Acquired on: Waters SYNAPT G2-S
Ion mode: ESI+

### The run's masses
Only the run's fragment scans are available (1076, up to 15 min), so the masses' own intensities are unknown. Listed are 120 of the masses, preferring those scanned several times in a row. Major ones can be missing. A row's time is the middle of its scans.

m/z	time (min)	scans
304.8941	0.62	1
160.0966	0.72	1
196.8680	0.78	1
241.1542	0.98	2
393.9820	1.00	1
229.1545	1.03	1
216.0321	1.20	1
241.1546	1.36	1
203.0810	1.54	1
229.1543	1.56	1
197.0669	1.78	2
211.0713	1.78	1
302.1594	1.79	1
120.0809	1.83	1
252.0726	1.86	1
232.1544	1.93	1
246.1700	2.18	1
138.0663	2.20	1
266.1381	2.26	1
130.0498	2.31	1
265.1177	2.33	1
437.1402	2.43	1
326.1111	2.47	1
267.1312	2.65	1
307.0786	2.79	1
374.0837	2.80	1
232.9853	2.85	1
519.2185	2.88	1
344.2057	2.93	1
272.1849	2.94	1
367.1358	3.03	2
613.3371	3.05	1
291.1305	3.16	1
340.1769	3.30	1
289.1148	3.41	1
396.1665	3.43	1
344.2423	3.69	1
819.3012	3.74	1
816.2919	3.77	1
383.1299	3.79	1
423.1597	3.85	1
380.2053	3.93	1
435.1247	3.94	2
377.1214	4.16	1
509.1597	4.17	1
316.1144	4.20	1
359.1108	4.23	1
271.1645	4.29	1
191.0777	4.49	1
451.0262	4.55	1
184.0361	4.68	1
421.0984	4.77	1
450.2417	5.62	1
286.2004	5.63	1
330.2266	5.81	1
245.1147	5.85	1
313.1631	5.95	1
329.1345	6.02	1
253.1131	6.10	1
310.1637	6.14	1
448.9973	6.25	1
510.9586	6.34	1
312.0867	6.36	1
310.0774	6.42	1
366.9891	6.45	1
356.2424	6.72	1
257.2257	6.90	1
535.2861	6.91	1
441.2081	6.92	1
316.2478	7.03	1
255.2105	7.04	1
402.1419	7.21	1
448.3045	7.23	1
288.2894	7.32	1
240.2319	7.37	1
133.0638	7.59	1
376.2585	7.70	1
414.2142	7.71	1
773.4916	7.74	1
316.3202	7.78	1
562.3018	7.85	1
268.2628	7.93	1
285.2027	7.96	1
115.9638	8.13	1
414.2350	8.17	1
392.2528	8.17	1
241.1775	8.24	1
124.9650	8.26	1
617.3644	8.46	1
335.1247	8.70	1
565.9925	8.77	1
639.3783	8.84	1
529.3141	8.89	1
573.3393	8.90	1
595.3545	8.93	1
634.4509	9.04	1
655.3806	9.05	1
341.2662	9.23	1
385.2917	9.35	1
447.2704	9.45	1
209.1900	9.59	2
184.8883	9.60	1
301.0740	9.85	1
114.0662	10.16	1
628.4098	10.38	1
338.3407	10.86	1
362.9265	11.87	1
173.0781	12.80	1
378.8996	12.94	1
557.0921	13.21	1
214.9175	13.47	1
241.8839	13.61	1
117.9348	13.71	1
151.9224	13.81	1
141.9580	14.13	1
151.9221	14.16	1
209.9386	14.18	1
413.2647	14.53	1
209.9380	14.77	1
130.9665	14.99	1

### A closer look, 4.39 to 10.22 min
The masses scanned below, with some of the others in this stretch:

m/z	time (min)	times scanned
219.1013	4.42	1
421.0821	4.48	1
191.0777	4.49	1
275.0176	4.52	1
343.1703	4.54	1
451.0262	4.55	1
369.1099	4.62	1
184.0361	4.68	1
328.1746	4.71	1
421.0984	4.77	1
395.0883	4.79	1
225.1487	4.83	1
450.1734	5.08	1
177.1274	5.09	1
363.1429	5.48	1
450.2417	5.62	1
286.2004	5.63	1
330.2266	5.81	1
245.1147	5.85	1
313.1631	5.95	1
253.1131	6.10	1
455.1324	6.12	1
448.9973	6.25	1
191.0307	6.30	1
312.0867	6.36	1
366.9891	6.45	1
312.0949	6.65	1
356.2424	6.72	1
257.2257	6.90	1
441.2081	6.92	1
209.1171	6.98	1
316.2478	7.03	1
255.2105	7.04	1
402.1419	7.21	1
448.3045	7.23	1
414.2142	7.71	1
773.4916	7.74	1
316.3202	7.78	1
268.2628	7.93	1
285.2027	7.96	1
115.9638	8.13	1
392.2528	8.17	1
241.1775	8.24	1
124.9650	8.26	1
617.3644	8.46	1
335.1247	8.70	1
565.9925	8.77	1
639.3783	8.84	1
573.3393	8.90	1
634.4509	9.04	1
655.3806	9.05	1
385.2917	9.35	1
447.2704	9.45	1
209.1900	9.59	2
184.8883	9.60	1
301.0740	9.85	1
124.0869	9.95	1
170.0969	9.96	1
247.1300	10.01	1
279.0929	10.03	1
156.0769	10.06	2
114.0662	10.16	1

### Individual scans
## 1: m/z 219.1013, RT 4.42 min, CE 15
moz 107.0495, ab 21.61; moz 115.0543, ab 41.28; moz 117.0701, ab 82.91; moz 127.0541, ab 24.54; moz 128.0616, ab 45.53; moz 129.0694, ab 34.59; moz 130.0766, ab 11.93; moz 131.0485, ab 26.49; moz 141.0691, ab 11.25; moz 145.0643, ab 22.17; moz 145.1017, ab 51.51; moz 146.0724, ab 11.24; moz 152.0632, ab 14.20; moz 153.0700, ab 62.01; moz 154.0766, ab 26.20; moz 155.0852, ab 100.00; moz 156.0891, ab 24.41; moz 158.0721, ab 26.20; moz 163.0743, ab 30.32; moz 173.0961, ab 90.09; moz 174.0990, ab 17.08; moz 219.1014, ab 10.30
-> Ion formula C13H15O3+; adduct and structure open.
Peaks:
- 107.0495: C7H7O+
- 115.0543: C9H7+
- 117.0701: C9H9+
- 127.0541: C10H7+ loss of C3H8O3
- 129.0694: C10H9+ loss of C3H6O3
- 131.0485: C9H7O+ loss of C4H8O2
- 141.0691: C11H9+ loss of C2H6O3
- 145.0643: C10H9O+ loss of C3H6O2
- 145.1017: C11H13+ loss of C2H2O3
- 153.0700: C12H9+
- 155.0852: C12H11+ loss of CH2O2 + H2O
- 163.0743: C10H11O2+ loss of C3H4O
- 173.0961: C12H13O+ loss of CH2O2
- 219.1014: precursor

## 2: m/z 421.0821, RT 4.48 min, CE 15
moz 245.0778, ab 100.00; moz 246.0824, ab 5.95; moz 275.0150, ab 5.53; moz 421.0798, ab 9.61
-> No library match. Formula candidates: C17H17N4O7S+ 0.15.

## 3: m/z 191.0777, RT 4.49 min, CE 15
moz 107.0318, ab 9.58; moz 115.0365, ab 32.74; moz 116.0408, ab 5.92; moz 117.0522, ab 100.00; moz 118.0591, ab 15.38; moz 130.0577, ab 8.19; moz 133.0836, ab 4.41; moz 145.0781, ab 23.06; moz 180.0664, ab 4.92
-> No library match. Formula candidates: C5H11N4O4+ 0.17.

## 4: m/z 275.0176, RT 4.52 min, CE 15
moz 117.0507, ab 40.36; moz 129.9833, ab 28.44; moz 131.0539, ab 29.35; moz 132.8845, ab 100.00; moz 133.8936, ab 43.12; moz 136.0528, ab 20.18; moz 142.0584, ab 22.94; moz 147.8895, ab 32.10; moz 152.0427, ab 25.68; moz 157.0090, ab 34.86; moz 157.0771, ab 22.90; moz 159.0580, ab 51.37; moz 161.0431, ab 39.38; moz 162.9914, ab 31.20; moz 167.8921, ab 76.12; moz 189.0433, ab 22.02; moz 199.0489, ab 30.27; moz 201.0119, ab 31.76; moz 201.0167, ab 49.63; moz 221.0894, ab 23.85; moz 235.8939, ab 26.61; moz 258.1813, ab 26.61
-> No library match. Formula: undetermined. Mass differences fit C2H2O3 to 201.0167.

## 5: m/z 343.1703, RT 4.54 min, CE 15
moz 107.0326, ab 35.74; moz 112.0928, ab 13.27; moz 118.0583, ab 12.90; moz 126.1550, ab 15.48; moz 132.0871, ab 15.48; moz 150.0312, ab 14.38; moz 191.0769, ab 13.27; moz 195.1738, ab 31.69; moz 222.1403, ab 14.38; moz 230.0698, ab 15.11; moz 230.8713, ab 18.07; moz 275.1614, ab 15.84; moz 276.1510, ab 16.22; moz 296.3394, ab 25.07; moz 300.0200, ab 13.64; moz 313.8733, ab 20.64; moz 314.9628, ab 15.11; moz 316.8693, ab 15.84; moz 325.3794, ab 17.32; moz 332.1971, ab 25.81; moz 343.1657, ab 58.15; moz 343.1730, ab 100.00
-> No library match. Formula: undetermined. Fragments with one fitting formula: 107.0326 C3H7O4+.

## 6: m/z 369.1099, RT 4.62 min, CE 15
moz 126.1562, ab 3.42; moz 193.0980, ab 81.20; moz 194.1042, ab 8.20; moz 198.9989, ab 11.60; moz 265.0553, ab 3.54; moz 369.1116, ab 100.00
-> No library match. Formula candidates: C16H21N2O6S+ 0.15.

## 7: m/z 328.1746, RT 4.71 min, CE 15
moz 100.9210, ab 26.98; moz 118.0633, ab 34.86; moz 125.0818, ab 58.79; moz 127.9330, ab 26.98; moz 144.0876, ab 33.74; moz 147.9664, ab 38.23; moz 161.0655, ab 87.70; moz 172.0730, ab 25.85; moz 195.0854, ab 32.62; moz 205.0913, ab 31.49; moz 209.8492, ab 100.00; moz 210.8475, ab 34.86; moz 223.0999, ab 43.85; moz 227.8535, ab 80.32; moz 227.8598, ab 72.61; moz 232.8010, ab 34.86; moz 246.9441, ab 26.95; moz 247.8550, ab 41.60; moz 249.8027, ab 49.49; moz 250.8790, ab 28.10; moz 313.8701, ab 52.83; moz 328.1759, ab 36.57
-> Ion formula probably C16H26NO6+. This ion alone may not settle the call. Some main peaks are unassigned, so the spectrum may be mixed.

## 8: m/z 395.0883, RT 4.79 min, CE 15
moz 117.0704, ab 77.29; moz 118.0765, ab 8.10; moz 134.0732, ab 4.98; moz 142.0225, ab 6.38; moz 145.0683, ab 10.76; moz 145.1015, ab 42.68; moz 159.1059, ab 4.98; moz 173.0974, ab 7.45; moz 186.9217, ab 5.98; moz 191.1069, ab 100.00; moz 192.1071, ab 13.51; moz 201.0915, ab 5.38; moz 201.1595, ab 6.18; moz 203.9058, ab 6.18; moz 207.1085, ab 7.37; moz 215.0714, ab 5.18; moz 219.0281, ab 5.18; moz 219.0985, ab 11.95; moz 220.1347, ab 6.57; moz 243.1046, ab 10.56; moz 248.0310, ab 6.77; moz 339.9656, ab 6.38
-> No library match. Formula: undetermined. Fragments with one fitting formula: 145.1015 C11H13+, 117.0704 C9H9+.

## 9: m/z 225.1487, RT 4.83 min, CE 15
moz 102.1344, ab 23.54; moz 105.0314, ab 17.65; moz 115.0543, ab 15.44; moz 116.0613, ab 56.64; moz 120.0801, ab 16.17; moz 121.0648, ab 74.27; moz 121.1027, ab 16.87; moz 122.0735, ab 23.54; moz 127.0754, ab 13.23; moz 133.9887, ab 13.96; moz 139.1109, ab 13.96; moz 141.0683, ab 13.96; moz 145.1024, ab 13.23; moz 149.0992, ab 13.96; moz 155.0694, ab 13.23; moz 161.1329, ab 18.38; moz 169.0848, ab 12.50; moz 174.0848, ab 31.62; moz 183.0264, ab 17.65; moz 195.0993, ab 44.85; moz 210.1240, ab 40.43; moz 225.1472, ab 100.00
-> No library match. Formula: undetermined. Mass differences fit CH2O2 + H2O to 161.1329. Fragments with one fitting formula: 161.1329 C12H17+, 121.1027 C9H13+.

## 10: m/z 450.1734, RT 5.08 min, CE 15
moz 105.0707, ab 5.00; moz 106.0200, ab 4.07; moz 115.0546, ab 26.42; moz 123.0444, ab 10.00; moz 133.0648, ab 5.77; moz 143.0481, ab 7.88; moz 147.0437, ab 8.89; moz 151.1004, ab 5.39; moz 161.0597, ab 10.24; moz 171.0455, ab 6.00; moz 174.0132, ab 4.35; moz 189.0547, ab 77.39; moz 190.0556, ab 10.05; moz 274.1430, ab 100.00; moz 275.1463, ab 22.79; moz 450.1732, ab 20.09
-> C22H28NO9+; most likely C22H27NO9 as [M+H]+. No structure assigned. Likely class: Organooxygen compounds.
Peaks:
- 105.0707: C8H9+
- 115.0546: C9H7+
- 123.0444: C7H7O2+
- 133.0648: C9H9O+
- 143.0481: C10H7O+
- 147.0437: C9H7O2+
- 161.0597: C10H9O2+
- 171.0455: C11H7O2+
- 189.0547: C11H9O3+
- 274.1430: C16H20NO3+
- 450.1732: precursor
Candidates for C22H27NO9 [M+H]+, with the chance of each:
- O=C(O)C1OC(Oc2cc(C=CC=CC(=O)N3CCCCC3)ccc2O)C(O)C(O)C1O: 0.17
- O=C(O)C1OC(Oc2ccc(C=CC=CC(=O)N3CCCCC3)cc2O)C(O)C(O)C1O (in silico): 0.06
- something else: 0.77

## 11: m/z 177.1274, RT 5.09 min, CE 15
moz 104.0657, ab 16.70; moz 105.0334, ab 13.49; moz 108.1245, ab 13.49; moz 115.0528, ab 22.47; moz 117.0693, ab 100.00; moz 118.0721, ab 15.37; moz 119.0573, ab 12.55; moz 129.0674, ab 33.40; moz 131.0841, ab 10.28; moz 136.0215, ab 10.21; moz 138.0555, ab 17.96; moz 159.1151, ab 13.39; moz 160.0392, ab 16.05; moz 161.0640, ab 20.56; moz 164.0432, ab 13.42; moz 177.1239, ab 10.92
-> Ion formula probably C12H17O+.

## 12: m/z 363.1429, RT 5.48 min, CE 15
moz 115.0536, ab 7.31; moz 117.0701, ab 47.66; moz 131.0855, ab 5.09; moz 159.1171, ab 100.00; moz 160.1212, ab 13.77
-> Ion formula C19H23O7+; adduct and structure open.
Peaks:
- 115.0536: C9H7+
- 117.0701: C9H9+
- 131.0855: C10H11+
- 159.1171: C12H15+

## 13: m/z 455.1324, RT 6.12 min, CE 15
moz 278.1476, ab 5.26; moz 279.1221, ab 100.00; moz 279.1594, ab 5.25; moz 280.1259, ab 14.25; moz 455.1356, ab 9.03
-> Ion formula probably C22H24NaO9+. This ion alone may not settle the call.

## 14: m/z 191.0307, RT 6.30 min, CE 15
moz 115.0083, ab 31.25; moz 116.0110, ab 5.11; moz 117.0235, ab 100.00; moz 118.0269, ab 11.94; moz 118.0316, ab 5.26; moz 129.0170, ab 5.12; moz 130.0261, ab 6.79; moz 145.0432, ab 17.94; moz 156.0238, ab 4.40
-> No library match. Formula candidates: C6H11N2OS2+ 0.20.

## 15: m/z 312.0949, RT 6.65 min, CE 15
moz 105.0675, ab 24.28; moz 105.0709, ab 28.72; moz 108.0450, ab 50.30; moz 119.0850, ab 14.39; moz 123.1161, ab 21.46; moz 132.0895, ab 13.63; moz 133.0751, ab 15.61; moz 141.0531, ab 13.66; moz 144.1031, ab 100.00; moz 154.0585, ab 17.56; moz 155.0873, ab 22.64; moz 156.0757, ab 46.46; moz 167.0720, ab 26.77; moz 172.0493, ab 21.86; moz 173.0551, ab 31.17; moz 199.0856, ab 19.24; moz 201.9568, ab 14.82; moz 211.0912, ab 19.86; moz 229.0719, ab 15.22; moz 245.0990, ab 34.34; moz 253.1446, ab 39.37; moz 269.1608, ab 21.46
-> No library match. Formula: undetermined. Fragments with one fitting formula: 144.1031 C7H14NO2+, 105.0709 C8H9+.

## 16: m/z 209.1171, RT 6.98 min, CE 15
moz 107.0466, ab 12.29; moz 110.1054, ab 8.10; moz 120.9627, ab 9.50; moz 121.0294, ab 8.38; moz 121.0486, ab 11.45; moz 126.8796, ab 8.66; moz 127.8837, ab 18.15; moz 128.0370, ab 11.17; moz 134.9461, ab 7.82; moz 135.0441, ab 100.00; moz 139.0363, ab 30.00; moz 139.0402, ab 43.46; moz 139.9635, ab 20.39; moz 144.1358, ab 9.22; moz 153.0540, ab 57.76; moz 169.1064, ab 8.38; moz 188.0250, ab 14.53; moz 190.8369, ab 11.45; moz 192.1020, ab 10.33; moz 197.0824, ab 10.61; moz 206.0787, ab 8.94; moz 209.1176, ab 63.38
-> Ion formula C12H17O3+; adduct and structure open.
Peaks:
- 121.0294: C7H5O2+ loss of C5H12O
- 135.0441: C8H7O2+ loss of C4H10O
- 139.0402: C7H7O3+ loss of C5H10
- 153.0540: C8H9O3+ loss of C4H8
- 209.1176: precursor

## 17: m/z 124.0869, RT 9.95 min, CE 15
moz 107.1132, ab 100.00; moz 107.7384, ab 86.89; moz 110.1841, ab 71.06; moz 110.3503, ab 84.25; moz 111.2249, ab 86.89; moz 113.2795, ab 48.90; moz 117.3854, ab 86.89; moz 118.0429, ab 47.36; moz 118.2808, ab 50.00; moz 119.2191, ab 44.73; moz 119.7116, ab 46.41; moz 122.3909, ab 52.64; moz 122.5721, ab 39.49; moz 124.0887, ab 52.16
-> Ion formula C6H10N3+; adduct and structure open. This scan alone may not settle the call. Some main peaks are unassigned, so the spectrum may be mixed.

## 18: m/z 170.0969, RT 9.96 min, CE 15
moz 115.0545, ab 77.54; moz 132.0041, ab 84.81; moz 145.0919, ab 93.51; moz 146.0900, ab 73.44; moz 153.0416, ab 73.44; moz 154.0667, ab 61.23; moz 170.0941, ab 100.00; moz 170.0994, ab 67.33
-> Ion formula C12H12N+; adduct and structure open. This scan alone may not settle the call.

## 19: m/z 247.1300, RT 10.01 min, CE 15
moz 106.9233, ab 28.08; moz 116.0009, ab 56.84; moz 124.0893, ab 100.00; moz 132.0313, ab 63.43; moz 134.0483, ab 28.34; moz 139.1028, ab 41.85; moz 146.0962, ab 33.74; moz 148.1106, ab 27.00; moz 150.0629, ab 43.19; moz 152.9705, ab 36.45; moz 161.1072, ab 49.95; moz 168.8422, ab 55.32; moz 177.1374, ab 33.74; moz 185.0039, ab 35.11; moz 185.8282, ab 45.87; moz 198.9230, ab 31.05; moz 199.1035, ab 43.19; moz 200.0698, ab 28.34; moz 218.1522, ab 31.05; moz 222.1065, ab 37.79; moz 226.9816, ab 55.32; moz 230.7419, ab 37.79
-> Ion formula probably C13H20NaO3+. This ion alone may not settle the call. Some main peaks are unassigned, so the spectrum may be mixed. The spectrum may be mixed.

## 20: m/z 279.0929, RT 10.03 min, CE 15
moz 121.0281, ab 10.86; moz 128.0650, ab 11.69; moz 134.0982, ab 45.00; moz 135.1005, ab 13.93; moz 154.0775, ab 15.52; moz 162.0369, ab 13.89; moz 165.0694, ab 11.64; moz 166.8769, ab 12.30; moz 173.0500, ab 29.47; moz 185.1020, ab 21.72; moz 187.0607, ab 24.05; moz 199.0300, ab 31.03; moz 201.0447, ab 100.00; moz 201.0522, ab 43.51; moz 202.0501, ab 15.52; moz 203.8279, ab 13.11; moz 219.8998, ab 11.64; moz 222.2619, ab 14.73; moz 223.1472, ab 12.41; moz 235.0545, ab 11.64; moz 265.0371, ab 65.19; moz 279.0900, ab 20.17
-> Ion formula C18H16OP+; adduct and structure open. Some main peaks are unassigned, so the spectrum may be mixed. The spectrum may be mixed.

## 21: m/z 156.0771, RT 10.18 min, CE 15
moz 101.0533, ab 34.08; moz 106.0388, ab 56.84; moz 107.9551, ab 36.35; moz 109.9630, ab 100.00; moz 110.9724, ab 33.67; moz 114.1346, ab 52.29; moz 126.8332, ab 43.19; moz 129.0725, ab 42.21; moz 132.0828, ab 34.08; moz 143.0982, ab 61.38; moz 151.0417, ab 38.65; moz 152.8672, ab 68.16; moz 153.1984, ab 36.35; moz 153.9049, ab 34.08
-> Ion formula probably C6H10N3O2+. May be an in-source fragment. Some main peaks are unassigned, so the spectrum may be mixed. The spectrum may be mixed.

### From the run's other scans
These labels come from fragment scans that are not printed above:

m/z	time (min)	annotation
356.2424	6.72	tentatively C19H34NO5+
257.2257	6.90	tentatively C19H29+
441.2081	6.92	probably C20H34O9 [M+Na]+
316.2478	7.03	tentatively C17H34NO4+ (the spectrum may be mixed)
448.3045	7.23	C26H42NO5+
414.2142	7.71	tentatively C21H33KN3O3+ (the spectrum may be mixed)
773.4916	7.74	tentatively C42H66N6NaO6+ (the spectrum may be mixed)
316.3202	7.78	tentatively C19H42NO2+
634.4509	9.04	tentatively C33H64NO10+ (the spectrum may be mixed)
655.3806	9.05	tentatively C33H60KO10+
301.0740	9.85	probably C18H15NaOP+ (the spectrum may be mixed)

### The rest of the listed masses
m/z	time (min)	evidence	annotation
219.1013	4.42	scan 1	C13H15O3+
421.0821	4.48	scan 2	not assigned
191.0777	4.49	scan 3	not assigned
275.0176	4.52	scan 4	not assigned
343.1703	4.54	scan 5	not assigned
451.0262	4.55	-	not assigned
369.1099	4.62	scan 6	not assigned
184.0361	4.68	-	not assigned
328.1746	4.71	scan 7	tentatively C16H26NO6+ (the spectrum may be mixed)
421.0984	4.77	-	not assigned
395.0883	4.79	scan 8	not assigned
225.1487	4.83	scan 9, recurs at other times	not assigned (perhaps background, or a peak's tail)
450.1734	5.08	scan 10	probably C22H27NO9 [M+H]+
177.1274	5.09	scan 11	tentatively C12H17O+
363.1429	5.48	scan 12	C19H23O7+
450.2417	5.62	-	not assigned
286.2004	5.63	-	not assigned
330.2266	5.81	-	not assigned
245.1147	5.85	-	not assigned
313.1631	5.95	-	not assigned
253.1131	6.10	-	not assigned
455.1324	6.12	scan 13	tentatively C22H24NaO9+
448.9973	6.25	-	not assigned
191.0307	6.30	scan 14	not assigned
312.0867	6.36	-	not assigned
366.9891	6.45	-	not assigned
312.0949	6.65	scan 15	not assigned
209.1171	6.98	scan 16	C12H17O3+
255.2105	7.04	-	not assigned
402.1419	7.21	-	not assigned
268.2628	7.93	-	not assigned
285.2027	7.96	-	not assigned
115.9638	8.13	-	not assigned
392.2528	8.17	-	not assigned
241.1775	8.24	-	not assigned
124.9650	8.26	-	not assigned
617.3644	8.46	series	probably an ethoxylated polymer, one of a series with steps of C2H4O
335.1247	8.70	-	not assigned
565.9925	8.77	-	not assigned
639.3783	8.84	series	probably an ethoxylated polymer, one of a series with steps of C2H4O
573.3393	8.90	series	probably an ethoxylated polymer, one of a series with steps of C2H4O
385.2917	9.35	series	probably an ethoxylated polymer, one of a series with steps of C2H4O
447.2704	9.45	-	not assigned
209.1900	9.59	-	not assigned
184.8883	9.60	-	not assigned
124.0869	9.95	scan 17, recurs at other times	probably C6H10N3+ (the spectrum may be mixed) (perhaps background, or a peak's tail)
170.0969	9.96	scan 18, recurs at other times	probably C12H12N+ (perhaps background, or a peak's tail)
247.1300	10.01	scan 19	tentatively C13H20NaO3+ (the spectrum may be mixed)
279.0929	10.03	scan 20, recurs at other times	probably C18H16OP+ (the spectrum may be mixed) (perhaps background, or a peak's tail)
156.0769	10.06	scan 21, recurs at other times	tentatively C6H10N3O2+ (the spectrum may be mixed) (perhaps background, or a peak's tail)
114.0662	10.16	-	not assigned